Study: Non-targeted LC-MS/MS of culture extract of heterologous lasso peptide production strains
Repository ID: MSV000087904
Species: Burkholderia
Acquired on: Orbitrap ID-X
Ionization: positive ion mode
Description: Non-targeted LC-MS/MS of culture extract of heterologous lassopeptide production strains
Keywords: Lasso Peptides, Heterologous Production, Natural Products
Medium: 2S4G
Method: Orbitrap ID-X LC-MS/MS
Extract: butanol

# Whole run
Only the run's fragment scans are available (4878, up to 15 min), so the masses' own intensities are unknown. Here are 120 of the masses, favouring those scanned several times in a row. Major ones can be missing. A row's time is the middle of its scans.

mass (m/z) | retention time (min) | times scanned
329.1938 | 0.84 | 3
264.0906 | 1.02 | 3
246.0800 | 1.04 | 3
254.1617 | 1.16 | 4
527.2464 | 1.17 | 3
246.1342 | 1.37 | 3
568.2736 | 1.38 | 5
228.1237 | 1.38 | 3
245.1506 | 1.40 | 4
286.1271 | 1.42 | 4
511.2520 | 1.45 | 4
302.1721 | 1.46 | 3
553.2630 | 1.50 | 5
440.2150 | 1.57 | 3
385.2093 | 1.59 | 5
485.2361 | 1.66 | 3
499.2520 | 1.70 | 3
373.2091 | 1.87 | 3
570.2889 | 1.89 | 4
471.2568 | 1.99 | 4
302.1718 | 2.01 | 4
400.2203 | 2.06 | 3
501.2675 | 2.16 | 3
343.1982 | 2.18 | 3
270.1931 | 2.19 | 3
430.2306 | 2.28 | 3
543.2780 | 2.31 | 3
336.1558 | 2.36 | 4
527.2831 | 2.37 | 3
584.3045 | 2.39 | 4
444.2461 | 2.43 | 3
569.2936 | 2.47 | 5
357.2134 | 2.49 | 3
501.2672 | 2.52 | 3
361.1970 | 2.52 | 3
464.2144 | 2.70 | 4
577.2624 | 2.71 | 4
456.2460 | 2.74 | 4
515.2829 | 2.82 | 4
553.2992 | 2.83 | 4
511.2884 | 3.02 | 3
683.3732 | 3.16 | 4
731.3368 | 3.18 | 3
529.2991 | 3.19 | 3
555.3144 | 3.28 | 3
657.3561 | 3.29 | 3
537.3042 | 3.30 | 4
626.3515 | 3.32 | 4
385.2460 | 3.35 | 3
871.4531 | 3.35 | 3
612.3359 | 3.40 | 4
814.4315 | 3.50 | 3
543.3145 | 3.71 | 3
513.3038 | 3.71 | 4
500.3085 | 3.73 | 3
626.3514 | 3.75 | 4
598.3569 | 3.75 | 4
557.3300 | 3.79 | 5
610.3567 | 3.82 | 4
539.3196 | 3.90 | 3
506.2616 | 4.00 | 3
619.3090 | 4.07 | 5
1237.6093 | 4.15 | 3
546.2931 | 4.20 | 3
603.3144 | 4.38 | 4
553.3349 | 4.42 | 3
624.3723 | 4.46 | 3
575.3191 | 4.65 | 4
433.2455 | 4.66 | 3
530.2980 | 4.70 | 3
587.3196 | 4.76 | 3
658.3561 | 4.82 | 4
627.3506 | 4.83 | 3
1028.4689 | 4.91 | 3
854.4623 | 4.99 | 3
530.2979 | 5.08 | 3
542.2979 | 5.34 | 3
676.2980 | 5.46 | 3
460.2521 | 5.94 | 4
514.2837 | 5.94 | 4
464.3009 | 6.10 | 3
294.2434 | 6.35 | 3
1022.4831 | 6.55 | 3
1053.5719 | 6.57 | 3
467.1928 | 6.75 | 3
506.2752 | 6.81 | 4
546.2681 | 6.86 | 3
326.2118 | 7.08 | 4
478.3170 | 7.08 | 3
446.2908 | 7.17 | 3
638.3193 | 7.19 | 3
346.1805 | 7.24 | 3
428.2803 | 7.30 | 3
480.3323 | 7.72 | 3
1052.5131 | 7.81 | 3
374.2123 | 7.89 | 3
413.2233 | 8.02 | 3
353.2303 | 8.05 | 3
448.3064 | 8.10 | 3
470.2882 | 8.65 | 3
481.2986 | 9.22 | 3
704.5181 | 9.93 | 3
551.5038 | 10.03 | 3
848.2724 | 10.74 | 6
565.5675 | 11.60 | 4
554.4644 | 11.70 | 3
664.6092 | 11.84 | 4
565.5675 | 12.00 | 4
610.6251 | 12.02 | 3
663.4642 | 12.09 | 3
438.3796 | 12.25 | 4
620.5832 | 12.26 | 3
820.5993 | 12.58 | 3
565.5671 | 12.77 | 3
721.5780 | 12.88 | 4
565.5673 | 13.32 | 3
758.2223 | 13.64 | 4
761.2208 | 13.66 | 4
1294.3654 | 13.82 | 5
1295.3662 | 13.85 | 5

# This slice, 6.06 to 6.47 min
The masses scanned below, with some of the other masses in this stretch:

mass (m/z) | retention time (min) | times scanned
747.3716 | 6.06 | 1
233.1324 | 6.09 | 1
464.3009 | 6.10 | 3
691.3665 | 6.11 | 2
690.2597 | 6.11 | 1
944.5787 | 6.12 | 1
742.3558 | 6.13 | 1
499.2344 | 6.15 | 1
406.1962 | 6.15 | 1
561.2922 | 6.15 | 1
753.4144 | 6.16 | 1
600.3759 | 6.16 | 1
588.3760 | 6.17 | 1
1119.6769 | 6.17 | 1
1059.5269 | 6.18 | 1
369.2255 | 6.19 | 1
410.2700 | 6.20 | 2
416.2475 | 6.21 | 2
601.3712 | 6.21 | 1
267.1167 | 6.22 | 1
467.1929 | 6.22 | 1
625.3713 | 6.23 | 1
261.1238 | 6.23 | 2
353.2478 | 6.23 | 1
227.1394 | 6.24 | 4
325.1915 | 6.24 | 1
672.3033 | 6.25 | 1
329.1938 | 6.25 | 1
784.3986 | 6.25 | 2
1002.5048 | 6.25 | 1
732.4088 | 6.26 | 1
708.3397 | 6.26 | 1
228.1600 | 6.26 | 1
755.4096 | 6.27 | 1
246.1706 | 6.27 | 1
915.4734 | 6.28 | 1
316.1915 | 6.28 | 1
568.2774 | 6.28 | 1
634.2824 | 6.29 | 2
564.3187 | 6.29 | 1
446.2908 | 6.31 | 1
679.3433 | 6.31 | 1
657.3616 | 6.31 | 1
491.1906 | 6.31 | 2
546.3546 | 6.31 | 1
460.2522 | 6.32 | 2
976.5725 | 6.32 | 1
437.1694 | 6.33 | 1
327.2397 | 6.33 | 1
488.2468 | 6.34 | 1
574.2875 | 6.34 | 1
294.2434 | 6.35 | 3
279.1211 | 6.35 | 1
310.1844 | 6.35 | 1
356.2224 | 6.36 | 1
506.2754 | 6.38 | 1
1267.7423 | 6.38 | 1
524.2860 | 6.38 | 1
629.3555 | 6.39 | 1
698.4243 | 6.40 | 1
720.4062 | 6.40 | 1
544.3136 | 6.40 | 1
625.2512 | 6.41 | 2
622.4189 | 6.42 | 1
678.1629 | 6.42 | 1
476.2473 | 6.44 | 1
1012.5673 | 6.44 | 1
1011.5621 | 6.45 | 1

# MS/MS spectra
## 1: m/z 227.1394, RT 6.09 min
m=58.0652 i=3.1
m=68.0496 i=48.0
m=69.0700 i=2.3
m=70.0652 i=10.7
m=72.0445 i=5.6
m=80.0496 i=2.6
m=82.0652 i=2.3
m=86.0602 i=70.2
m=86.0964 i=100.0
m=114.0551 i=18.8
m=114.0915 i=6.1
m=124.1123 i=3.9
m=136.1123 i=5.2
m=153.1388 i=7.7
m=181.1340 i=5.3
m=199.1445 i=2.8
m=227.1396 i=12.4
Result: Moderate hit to cyclo(L-Leu-L-4-Hyp), CC(C)CC1NC(=O)C2CC(O)CN2C1=O; C11H18N2O3 as [M+H]+. The formula is firmer than the structure.
Fragment ions:
58.0652 C3H8N+
68.0496 C4H6N+
69.0700 C5H9+
70.0652 C4H8N+
72.0445 C3H6NO+
80.0496 C5H6N+
82.0652 C5H8N+
86.0602 C4H8NO+
86.0964 C5H12N+
114.0551 C5H8NO2+
114.0915 C6H12NO+
124.1123 C8H14N+
136.1123 C9H14N+
153.1388 C9H17N2+
181.1340 C10H17N2O+
199.1445 C10H19N2O2+
227.1396 precursor

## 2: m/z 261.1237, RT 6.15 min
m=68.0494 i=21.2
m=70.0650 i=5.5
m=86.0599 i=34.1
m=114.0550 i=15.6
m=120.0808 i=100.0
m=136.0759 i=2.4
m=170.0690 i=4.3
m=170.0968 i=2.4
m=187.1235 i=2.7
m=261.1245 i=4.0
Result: Formula C14H16N2O3, ion [M+H]+. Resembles cyclo(Phe-4-Hyp) (O=C1NC(Cc2ccccc2)C(=O)N2CC(O)CC12) but not peak for peak; possibly an isomer.
Fragment ions:
68.0494 C4H6N+
70.0650 C4H8N+
86.0599 C4H8NO+
114.0550 C5H8NO2+
120.0808 C8H10N+
187.1235 C12H15N2+
261.1245 precursor

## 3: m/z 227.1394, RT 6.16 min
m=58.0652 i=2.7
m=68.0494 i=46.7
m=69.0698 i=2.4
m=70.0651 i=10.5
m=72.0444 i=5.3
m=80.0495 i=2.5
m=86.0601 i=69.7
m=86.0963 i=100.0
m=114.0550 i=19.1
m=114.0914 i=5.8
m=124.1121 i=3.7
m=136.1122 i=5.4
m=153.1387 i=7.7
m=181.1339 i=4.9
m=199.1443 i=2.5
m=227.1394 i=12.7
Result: Level 2: cyclo(L-Leu-L-4-Hyp) | C11H18N2O3 | [M+H]+ | CC(C)CC1NC(=O)C2CC(O)CN2C1=O A positional isomer or stereoisomer could give the same spectrum.
Fragment ions:
58.0652 C3H8N+
68.0494 C4H6N+
69.0698 C5H9+
70.0651 C4H8N+
72.0444 C3H6NO+
80.0495 C5H6N+
86.0601 C4H8NO+
86.0963 C5H12N+
114.0550 C5H8NO2+
114.0914 C6H12NO+
124.1121 C8H14N+
136.1122 C9H14N+
153.1387 C9H17N2+
181.1339 C10H17N2O+
199.1443 C10H19N2O2+
227.1394 precursor

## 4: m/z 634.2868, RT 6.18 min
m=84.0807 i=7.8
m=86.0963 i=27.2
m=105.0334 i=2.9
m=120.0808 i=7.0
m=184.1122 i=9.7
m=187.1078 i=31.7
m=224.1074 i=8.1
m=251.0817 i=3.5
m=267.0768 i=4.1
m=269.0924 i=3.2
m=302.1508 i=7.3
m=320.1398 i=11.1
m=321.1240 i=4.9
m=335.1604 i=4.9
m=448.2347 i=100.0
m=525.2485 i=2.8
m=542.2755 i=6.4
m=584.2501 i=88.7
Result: Fragments with one fitting formula: 120.0808 C8H10N+, 86.0963 C5H12N+, 84.0807 C5H10N+. Often a marker: 86.0963 (leucine or isoleucine immonium); isomers are possible.

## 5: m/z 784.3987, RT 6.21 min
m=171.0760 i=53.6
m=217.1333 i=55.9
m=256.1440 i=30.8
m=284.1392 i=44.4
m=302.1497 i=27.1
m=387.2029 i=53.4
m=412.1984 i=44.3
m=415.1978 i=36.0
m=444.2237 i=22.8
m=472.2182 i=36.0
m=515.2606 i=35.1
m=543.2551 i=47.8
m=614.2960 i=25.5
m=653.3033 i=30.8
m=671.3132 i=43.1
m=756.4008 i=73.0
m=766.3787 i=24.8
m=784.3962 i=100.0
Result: Mass differences fit CO to 756.4008. Fragments with one fitting formula: 171.0760 C7H11N2O3+.

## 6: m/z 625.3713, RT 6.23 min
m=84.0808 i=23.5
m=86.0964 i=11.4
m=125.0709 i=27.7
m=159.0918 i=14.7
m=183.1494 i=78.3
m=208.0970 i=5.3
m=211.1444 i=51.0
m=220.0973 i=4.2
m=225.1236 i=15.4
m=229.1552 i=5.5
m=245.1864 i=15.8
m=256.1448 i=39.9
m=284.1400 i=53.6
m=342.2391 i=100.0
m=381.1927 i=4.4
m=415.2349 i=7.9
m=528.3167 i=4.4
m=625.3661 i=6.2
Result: Ion C33H49N6O6+, likely [M+H]+ of C33H48N6O6; structure open. (p = 0.95).
Fragment ions:
84.0808 C5H10N+
86.0964 C5H12N+
125.0709 C6H9N2O+
159.0918 C10H11N2+
183.1494 C10H19N2O+
208.0970 C11H14NO3+
211.1444 C11H19N2O2+
220.0973 C12H14NO3+
225.1236 C11H17N2O3+
229.1552 C11H21N2O3+
245.1864 C12H25N2O3+
256.1448 C15H18N3O+
284.1400 C16H18N3O2+
342.2391 C17H32N3O4+
381.1927 C21H25N4O3+
415.2349 C22H31N4O4+
528.3167 C28H42N5O5+
625.3661 precursor

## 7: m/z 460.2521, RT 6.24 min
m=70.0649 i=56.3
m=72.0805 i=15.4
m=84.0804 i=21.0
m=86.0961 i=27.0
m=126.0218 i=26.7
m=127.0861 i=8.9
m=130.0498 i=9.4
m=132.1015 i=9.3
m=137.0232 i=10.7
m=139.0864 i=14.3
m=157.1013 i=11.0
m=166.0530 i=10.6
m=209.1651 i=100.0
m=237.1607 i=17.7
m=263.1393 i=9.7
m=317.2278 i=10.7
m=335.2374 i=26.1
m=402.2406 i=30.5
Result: Fragments with one fitting formula: 157.1013 C12H13+, 139.0864 C7H11N2O+, 130.0498 C5H8NO3+, 86.0961 C5H12N+, 84.0804 C5H10N+, 72.0805 C4H10N+, 70.0649 C4H8N+. Often a marker: 86.0961 (leucine or isoleucine immonium), 84.0804 (lysine or pipecolate immonium), 70.0649 (proline immonium); isomers are possible.

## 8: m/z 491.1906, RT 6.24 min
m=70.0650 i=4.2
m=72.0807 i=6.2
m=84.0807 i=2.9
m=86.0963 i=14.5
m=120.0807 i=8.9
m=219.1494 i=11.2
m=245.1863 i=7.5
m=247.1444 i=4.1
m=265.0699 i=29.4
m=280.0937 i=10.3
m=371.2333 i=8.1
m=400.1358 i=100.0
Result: Fragments with one fitting formula: 120.0807 C8H10N+, 86.0963 C5H12N+, 72.0807 C4H10N+. Tentative formulas, best first: C24H28N4NaO6+, score 0.09.

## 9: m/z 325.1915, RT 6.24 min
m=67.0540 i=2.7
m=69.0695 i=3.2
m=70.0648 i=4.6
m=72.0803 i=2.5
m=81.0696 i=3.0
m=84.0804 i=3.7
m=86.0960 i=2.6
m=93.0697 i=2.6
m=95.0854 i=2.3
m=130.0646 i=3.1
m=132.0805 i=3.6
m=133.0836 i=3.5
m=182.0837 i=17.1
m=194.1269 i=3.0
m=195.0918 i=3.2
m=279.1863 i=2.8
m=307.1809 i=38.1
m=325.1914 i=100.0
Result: The ion is C20H25N2O2+. (p = 1.00).
Fragment ions:
67.0540 C5H7+
69.0695 C5H9+
70.0648 C4H8N+
72.0803 C4H10N+
81.0696 C6H9+
84.0804 C5H10N+
86.0960 C5H12N+
93.0697 C7H9+
95.0854 C7H11+
130.0646 C9H8N+
132.0805 C9H10N+
182.0837 C12H10N2+•
195.0918 C13H11N2+
279.1863 C19H23N2+
307.1809 C20H23N2O+
325.1914 precursor

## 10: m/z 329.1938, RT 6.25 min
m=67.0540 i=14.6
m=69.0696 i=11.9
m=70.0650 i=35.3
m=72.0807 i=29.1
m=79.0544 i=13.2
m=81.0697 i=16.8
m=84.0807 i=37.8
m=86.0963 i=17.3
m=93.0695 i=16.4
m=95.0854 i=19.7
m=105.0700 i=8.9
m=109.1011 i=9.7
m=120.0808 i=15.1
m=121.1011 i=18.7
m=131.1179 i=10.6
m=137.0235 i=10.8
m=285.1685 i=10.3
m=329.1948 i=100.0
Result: Fragments with one fitting formula: 131.1179 C6H15N2O+, 121.1011 C9H13+, 120.0808 C8H10N+, 109.1011 C8H13+, 105.0700 C8H9+, 95.0854 C7H11+, 93.0695 C7H9+, 86.0963 C5H12N+, 84.0807 C5H10N+, 81.0697 C6H9+, 79.0544 C6H7+, 72.0807 C4H10N+, 70.0650 C4H8N+, 69.0696 C5H9+, 67.0540 C5H7+. Often a marker: 120.0808 (phenylalanine immonium), 86.0963 (leucine or isoleucine immonium), 84.0807 (lysine or pipecolate immonium); isomers are possible. Tentative formulas, best first: C13H25N6O4+, score 0.34.

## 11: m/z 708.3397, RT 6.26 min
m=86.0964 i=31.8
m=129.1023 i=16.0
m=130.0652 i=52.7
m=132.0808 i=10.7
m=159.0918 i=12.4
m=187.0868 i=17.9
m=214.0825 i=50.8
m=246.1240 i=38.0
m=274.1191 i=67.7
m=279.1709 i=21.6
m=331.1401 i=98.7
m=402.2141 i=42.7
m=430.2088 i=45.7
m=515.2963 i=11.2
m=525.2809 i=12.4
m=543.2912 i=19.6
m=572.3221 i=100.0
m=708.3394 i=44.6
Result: Fragments with one fitting formula: 159.0918 C10H11N2+, 132.0808 C9H10N+, 130.0652 C9H8N+, 129.1023 C6H13N2O+, 86.0964 C5H12N+. Often a marker: 130.0652 (indole methylene), 86.0964 (leucine or isoleucine immonium); isomers are possible.

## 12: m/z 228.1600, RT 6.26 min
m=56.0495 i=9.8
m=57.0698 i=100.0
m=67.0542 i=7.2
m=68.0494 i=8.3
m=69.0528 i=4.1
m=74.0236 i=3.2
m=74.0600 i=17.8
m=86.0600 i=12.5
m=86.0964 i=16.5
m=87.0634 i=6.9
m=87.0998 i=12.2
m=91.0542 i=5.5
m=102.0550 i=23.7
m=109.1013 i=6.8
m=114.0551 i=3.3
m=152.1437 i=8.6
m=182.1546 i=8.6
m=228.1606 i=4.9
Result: The ion is C12H22NO3+. (p = 1.00).
Fragment ions:
56.0495 C3H6N+
57.0698 C4H9+
67.0542 C5H7+
68.0494 C4H6N+
74.0600 C3H8NO+
86.0600 C4H8NO+
86.0964 C5H12N+
91.0542 C7H7+
102.0550 C4H8NO2+
109.1013 C8H13+
152.1437 C10H18N+
182.1546 C11H20NO+
228.1606 precursor

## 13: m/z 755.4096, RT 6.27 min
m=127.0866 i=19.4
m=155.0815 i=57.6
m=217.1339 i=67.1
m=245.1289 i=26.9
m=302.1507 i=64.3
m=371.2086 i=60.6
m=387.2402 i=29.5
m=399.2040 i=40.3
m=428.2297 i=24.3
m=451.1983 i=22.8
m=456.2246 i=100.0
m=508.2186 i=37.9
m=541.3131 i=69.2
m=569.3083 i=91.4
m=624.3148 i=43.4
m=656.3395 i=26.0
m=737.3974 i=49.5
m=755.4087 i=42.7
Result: Ion C37H55N8O9+, likely [M+H]+ of C37H54N8O9; structure open. (p = 0.99).
Fragment ions:
127.0866 C6H11N2O+
155.0815 C7H11N2O2+
217.1339 C13H17N2O+
245.1289 C14H17N2O2+
302.1507 C16H20N3O3+
371.2086 C20H27N4O3+
387.2402 C21H31N4O3+
508.2186 C26H30N5O6+
569.3083 C29H41N6O6+
656.3395 C32H46N7O8+
737.3974 C37H53N8O8+
755.4087 precursor

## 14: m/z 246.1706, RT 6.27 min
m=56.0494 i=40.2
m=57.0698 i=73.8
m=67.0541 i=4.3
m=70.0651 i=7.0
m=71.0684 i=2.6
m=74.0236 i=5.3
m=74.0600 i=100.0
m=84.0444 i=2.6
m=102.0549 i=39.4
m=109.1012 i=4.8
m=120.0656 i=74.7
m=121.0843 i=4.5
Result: The ion is C12H24NO4+. (p = 1.00).
Fragment ions:
56.0494 C3H6N+
57.0698 C4H9+
67.0541 C5H7+
70.0651 C4H8N+
74.0236 C2H4NO2+
74.0600 C3H8NO+
102.0549 C4H8NO2+
109.1012 C8H13+
120.0656 C4H10NO3+

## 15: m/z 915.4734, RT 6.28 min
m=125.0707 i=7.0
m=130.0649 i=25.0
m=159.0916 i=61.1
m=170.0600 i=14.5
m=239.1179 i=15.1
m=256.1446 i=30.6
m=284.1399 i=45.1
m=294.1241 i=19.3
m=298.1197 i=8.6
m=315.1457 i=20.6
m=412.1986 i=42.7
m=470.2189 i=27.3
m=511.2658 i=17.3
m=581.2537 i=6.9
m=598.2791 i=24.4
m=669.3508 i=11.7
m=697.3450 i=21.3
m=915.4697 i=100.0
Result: Ion C46H63N10O10+, likely [M+H]+ of C46H62N10O10; structure open. (p = 0.97).
Fragment ions:
125.0707 C6H9N2O+
130.0649 C9H8N+
159.0916 C10H11N2+
170.0600 C11H8NO+
239.1179 C15H15N2O+
256.1446 C15H18N3O+
284.1399 C16H18N3O2+
294.1241 C17H16N3O2+
298.1197 C16H16N3O3+
315.1457 C16H19N4O3+
581.2537 C36H37O7+
915.4697 precursor

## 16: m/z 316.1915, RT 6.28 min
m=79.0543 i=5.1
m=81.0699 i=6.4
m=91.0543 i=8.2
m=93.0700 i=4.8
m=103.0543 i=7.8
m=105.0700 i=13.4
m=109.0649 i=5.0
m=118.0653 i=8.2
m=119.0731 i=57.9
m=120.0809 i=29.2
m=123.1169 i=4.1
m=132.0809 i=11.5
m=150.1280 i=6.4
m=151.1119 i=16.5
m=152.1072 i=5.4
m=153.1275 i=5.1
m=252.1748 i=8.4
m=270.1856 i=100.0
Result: Ion C19H26NO3+, likely [M+H]+ of C19H25NO3; structure open. (p = 0.87).
Fragment ions:
79.0543 C6H7+
81.0699 C6H9+
91.0543 C7H7+
93.0700 C7H9+
103.0543 C8H7+
105.0700 C8H9+
109.0649 C7H9O+
118.0653 C8H8N+
119.0731 C8H9N+•
120.0809 C8H10N+
123.1169 C9H15+
132.0809 C9H10N+
150.1280 C10H16N+
151.1119 C10H15O+
152.1072 C9H14NO+
153.1275 C10H17O+
252.1748 C18H22N+
270.1856 C18H24NO+

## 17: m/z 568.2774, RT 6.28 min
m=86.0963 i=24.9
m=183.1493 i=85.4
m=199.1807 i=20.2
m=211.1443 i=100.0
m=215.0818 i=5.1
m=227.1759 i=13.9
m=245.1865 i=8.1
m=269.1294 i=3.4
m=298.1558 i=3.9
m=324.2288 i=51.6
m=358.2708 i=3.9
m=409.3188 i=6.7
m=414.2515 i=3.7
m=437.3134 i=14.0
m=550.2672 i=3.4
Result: Ion C29H38N5O7+, likely [M+H]+ of C29H37N5O7; structure open. (p = 0.78).
Fragment ions:
86.0963 C5H12N+
183.1493 C10H19N2O+
199.1807 C11H23N2O+
211.1443 C11H19N2O2+
215.0818 C12H11N2O2+
227.1759 C12H23N2O2+
245.1865 C12H25N2O3+
324.2288 C17H30N3O3+

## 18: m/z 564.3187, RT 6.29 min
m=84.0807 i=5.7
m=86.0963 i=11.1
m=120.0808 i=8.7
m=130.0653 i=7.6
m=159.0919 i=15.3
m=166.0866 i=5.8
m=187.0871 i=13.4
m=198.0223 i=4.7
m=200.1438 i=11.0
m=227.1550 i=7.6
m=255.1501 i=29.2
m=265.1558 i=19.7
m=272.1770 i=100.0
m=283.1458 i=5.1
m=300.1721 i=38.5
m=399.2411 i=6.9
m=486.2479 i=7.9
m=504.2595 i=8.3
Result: Ion C31H42N5O5+, likely [M+H]+ of C31H41N5O5; structure open. (p = 0.99).
Fragment ions:
84.0807 C5H10N+
86.0963 C5H12N+
120.0808 C8H10N+
130.0653 C9H8N+
159.0919 C10H11N2+
166.0866 C9H12NO2+
187.0871 C11H11N2O+
200.1438 C14H18N+
227.1550 C15H19N2+
255.1501 C16H19N2O+
265.1558 C14H21N2O3+
504.2595 C28H34N5O4+

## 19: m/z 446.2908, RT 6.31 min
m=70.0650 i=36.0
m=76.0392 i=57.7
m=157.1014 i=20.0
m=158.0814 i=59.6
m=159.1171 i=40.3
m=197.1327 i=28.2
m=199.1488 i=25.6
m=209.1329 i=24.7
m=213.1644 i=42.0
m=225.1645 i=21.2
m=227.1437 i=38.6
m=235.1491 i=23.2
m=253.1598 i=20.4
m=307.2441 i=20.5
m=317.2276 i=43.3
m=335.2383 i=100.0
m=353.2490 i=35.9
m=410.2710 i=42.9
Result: Tentatively 7-oxo-glycodeoxycholate, CC(CCC(=O)NCC(=O)O)C1CCC2C3C(=O)CC4CC(O)CCC4(C)C3CC(O)C12C or a related isomer (C26H41NO6, [M+H-H2O]+). (p = 0.51).
Fragment ions:
70.0650 C4H8N+
76.0392 C2H6NO2+
157.1014 C12H13+
158.0814 C7H12NO3+
159.1171 C12H15+
197.1327 C15H17+
199.1488 C15H19+
209.1329 C16H17+
213.1644 C16H21+
225.1645 C17H21+
227.1437 C16H19O+
235.1491 C18H19+
253.1598 C18H21O+
317.2276 C24H29+
335.2383 C24H31O+
353.2490 C24H33O2+
Ranked candidates for C26H41NO6 [M+H-H2O]+:
7-oxo-glycodeoxycholate, CC(CCC(=O)NCC(=O)O)C1CCC2C3C(=O)CC4CC(O)CCC4(C)C3CC(O)C12C 0.24
none of these 0.76

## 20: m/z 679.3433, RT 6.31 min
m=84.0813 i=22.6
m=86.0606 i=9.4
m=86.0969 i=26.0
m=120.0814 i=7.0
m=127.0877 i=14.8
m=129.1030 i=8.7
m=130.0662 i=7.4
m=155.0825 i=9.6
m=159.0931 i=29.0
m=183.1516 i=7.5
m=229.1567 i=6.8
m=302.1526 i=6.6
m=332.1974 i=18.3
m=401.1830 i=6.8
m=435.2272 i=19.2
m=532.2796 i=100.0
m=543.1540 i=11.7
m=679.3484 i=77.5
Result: Fragments with one fitting formula: 129.1030 C6H13N2O+, 120.0814 C8H10N+, 86.0969 C5H12N+, 86.0606 C4H8NO+, 84.0813 C5H10N+. Often a marker: 86.0969 (leucine or isoleucine immonium), 84.0813 (lysine or pipecolate immonium); isomers are possible.

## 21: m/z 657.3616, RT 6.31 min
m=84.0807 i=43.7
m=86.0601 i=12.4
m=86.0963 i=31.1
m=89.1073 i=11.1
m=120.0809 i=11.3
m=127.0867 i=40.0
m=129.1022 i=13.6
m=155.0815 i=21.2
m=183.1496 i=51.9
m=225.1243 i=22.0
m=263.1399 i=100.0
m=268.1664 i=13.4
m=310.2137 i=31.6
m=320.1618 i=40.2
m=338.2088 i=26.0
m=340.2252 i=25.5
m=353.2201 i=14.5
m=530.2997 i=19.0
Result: Fragments with one fitting formula: 155.0815 C7H11N2O2+, 129.1022 C6H13N2O+, 127.0867 C6H11N2O+, 120.0809 C8H10N+, 89.1073 C4H13N2+, 86.0963 C5H12N+, 86.0601 C4H8NO+, 84.0807 C5H10N+. Often a marker: 86.0963 (leucine or isoleucine immonium), 84.0807 (lysine or pipecolate immonium); isomers are possible.

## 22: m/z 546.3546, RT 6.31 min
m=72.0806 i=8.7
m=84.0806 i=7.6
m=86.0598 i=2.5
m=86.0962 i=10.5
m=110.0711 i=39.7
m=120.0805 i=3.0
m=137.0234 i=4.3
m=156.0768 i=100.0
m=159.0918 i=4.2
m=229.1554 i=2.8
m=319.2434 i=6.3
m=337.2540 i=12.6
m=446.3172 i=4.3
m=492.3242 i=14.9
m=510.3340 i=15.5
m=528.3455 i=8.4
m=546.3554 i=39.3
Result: Ion C30H48N3O6+, likely [M+H]+ of C30H47N3O6; structure open. (p = 0.95). Likely class: Steroids and steroid derivatives.
Fragment ions:
72.0806 C4H10N+
84.0806 C5H10N+
86.0962 C5H12N+
110.0711 C5H8N3+
137.0234 C7H5O3+
156.0768 C6H10N3O2+
159.0918 C10H11N2+
319.2434 C24H31+
337.2540 C24H33O+
446.3172 C29H40N3O+
492.3242 C30H42N3O3+
510.3340 C30H44N3O4+
528.3455 C30H46N3O5+
546.3554 precursor
Ranked candidates for C30H47N3O6 [M+H]+:
His-CA, CC(CCC(=O)NC(Cc1cnc[nH]1)C(=O)O)C1CCC2C3C(O)CC4CC(O)CCC4(C)C3CC(O)C12C 0.14
His-bMCA, CC(CCC(=O)NC(Cc1cnc[nH]1)C(=O)O)C1CCC2C3C(O)C(O)C4CC(O)CCC4(C)C3CCC12C (in silico) 0.08
none of these 0.78

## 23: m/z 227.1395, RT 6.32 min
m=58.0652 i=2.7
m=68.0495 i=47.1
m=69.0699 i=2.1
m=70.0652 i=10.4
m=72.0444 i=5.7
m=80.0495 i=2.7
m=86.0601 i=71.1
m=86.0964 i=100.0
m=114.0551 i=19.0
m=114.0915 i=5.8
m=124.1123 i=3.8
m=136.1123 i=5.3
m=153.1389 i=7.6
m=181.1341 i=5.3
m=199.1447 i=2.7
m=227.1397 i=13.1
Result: Level 2: cyclo(L-Leu-L-4-Hyp) | C11H18N2O3 | [M+H]+ | CC(C)CC1NC(=O)C2CC(O)CN2C1=O Isomers are not excluded.
Fragment ions:
58.0652 C3H8N+
68.0495 C4H6N+
69.0699 C5H9+
70.0652 C4H8N+
72.0444 C3H6NO+
80.0495 C5H6N+
86.0601 C4H8NO+
86.0964 C5H12N+
114.0551 C5H8NO2+
114.0915 C6H12NO+
124.1123 C8H14N+
136.1123 C9H14N+
153.1389 C9H17N2+
181.1341 C10H17N2O+
199.1447 C10H19N2O2+
227.1397 precursor

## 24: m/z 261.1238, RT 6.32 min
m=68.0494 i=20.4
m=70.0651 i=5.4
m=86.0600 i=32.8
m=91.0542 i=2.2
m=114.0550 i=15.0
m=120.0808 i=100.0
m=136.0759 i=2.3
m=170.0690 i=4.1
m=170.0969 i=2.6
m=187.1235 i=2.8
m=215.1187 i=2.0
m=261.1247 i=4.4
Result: Ion C14H17N2O3+, likely [M+H]+ of C14H16N2O3; structure open. (p = 0.92).
Fragment ions:
68.0494 C4H6N+
70.0651 C4H8N+
86.0600 C4H8NO+
114.0550 C5H8NO2+
120.0808 C8H10N+
261.1247 precursor

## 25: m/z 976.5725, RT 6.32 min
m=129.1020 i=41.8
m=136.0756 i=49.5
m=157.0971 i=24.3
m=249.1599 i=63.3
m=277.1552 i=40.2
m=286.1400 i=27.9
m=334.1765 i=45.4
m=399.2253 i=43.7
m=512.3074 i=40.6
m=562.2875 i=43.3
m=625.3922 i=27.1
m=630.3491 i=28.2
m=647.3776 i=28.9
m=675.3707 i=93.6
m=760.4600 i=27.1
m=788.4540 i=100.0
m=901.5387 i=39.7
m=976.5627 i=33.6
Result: Mass differences fit C2H5NO2 to 901.5387. Fragments with one fitting formula: 157.0971 C7H13N2O2+, 136.0756 C8H10NO+. Often a marker: 136.0756 (tyrosine immonium); isomers are possible.

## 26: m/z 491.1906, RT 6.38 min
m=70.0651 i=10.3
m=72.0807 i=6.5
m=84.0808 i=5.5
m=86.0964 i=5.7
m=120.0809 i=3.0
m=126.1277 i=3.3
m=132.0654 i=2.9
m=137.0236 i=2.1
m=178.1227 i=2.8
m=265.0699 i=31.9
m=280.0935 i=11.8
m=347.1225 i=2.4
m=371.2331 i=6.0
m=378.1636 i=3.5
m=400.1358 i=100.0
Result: Fragments with one fitting formula: 86.0964 C5H12N+, 84.0808 C5H10N+, 72.0807 C4H10N+, 70.0651 C4H8N+.

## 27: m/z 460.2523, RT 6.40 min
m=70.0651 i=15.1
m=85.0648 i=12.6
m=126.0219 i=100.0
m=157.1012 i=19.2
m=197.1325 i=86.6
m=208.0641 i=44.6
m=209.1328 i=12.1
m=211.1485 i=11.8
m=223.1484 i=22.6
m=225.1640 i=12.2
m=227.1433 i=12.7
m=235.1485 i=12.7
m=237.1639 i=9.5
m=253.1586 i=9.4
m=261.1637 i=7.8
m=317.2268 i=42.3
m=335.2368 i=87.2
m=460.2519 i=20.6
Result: Tentative composition C26H38NO4S+. (p = 0.53).
Fragment ions:
70.0651 C4H8N+
85.0648 C5H9O+
126.0219 C2H8NO3S+
157.1012 C12H13+
197.1325 C15H17+
208.0641 C7H14NO4S+
209.1328 C16H17+
211.1485 C16H19+
223.1484 C17H19+
225.1640 C17H21+
227.1433 C16H19O+
235.1485 C18H19+
237.1639 C18H21+
253.1586 C18H21O+
261.1637 C20H21+
317.2268 C24H29+
335.2368 C24H31O+
460.2519 precursor

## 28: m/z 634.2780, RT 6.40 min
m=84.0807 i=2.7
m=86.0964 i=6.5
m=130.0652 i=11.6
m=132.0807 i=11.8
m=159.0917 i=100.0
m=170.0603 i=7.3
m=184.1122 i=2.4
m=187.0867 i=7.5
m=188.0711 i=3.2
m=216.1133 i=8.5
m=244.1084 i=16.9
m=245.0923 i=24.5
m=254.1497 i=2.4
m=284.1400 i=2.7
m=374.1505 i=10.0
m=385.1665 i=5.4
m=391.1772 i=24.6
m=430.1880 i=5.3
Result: Ion C35H36N7O5+, likely [M+H]+ of C35H35N7O5; structure open. (p = 0.99).
Fragment ions:
86.0964 C5H12N+
130.0652 C9H8N+
132.0807 C9H10N+
159.0917 C10H11N2+
170.0603 C11H8NO+
187.0867 C11H11N2O+
216.1133 C12H14N3O+
244.1084 C13H14N3O2+
245.0923 C13H13N2O3+
374.1505 C22H20N3O3+
385.1665 C23H21N4O2+
391.1772 C22H23N4O3+
430.1880 C24H24N5O3+

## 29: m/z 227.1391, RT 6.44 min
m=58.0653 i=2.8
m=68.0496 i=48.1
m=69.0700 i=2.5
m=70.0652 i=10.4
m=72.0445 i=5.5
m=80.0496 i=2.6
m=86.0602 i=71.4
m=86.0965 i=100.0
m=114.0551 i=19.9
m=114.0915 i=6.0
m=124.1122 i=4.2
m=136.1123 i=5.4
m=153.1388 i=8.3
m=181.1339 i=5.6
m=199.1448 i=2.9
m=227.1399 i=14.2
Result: C11H18N2O3, [M+H]+: cyclo(L-Leu-L-4-Hyp) or an isomer (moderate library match). CC(C)CC1NC(=O)C2CC(O)CN2C1=O.
Fragment ions:
58.0653 C3H8N+
68.0496 C4H6N+
69.0700 C5H9+
70.0652 C4H8N+
72.0445 C3H6NO+
80.0496 C5H6N+
86.0602 C4H8NO+
86.0965 C5H12N+
114.0551 C5H8NO2+
114.0915 C6H12NO+
124.1122 C8H14N+
136.1123 C9H14N+
153.1388 C9H17N2+
181.1339 C10H17N2O+
199.1448 C10H19N2O2+
227.1399 precursor

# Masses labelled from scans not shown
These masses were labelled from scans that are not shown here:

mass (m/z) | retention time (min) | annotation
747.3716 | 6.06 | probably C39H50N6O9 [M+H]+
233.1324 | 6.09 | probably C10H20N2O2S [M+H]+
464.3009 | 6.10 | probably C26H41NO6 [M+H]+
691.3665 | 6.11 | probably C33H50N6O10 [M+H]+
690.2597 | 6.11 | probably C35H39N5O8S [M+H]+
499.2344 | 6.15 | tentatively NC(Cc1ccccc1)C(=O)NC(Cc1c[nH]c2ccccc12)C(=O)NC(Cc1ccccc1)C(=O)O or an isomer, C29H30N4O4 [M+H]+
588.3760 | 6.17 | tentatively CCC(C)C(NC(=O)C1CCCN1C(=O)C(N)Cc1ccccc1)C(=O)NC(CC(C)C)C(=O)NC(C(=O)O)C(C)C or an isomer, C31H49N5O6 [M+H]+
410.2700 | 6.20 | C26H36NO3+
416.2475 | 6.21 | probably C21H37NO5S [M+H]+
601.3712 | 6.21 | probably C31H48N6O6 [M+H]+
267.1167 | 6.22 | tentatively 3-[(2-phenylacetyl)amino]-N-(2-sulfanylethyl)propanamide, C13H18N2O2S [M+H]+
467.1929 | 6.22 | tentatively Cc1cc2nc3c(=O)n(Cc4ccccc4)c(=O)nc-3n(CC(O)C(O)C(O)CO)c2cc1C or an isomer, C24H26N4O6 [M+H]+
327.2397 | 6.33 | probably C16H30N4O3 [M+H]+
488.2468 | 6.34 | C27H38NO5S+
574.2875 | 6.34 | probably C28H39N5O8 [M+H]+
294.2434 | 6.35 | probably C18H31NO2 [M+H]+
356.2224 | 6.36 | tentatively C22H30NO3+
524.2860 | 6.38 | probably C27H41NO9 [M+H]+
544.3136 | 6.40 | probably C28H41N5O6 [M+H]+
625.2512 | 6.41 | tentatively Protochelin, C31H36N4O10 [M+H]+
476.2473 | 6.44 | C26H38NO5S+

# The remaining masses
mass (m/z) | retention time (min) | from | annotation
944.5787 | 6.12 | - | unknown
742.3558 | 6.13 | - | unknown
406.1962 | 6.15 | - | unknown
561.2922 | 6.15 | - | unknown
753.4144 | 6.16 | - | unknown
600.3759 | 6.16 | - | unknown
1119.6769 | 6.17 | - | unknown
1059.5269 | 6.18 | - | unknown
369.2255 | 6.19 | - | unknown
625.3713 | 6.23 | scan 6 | probably C33H48N6O6 [M+H]+
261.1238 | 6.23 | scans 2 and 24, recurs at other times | tentatively cyclo(Phe-4-Hyp) or an isomer, C14H16N2O3 [M+H]+ (perhaps background, or a peak's tail)
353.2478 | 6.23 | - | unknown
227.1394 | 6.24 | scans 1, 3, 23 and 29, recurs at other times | putatively cyclo(L-Leu-L-4-Hyp) or an isomer, C11H18N2O3 [M+H]+ (perhaps background, or a peak's tail)
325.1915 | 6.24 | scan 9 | C20H25N2O2+
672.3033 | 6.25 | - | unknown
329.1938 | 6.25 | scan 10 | unknown
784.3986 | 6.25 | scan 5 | unknown
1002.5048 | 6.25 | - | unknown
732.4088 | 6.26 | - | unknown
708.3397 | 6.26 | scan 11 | unknown
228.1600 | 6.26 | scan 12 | C12H22NO3+
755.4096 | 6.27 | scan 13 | probably C37H54N8O9 [M+H]+
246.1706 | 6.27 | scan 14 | C12H24NO4+
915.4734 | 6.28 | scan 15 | probably C46H62N10O10 [M+H]+
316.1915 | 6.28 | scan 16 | probably C19H25NO3 [M+H]+
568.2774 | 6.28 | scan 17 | probably C29H37N5O7 [M+H]+
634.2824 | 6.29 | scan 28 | probably C35H35N7O5 [M+H]+
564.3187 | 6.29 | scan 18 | probably C31H41N5O5 [M+H]+
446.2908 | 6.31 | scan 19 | tentatively 7-oxo-glycodeoxycholate or an isomer, C26H41NO6 [M+H-H2O]+
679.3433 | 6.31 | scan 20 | unknown
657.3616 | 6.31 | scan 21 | unknown
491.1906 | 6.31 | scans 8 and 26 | unknown
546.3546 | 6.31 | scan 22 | probably C30H47N3O6 [M+H]+
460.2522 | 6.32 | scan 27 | tentatively C26H38NO4S+
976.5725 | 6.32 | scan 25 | unknown
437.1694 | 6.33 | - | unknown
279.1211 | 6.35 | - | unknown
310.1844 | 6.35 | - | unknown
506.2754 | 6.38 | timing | probably [M+H-H2O]+ of the molecule that gives 524.2860 (C27H41NO9)
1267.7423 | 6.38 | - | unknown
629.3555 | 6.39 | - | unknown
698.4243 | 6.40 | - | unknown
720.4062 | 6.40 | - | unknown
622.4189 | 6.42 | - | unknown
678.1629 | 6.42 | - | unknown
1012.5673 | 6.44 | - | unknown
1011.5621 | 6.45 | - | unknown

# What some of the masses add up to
- At 6.38 min, 2 masses probably come from one molecule, C27H41NO9: 524.2860 [M+H]+ and 506.2754 [M+H-H2O]+.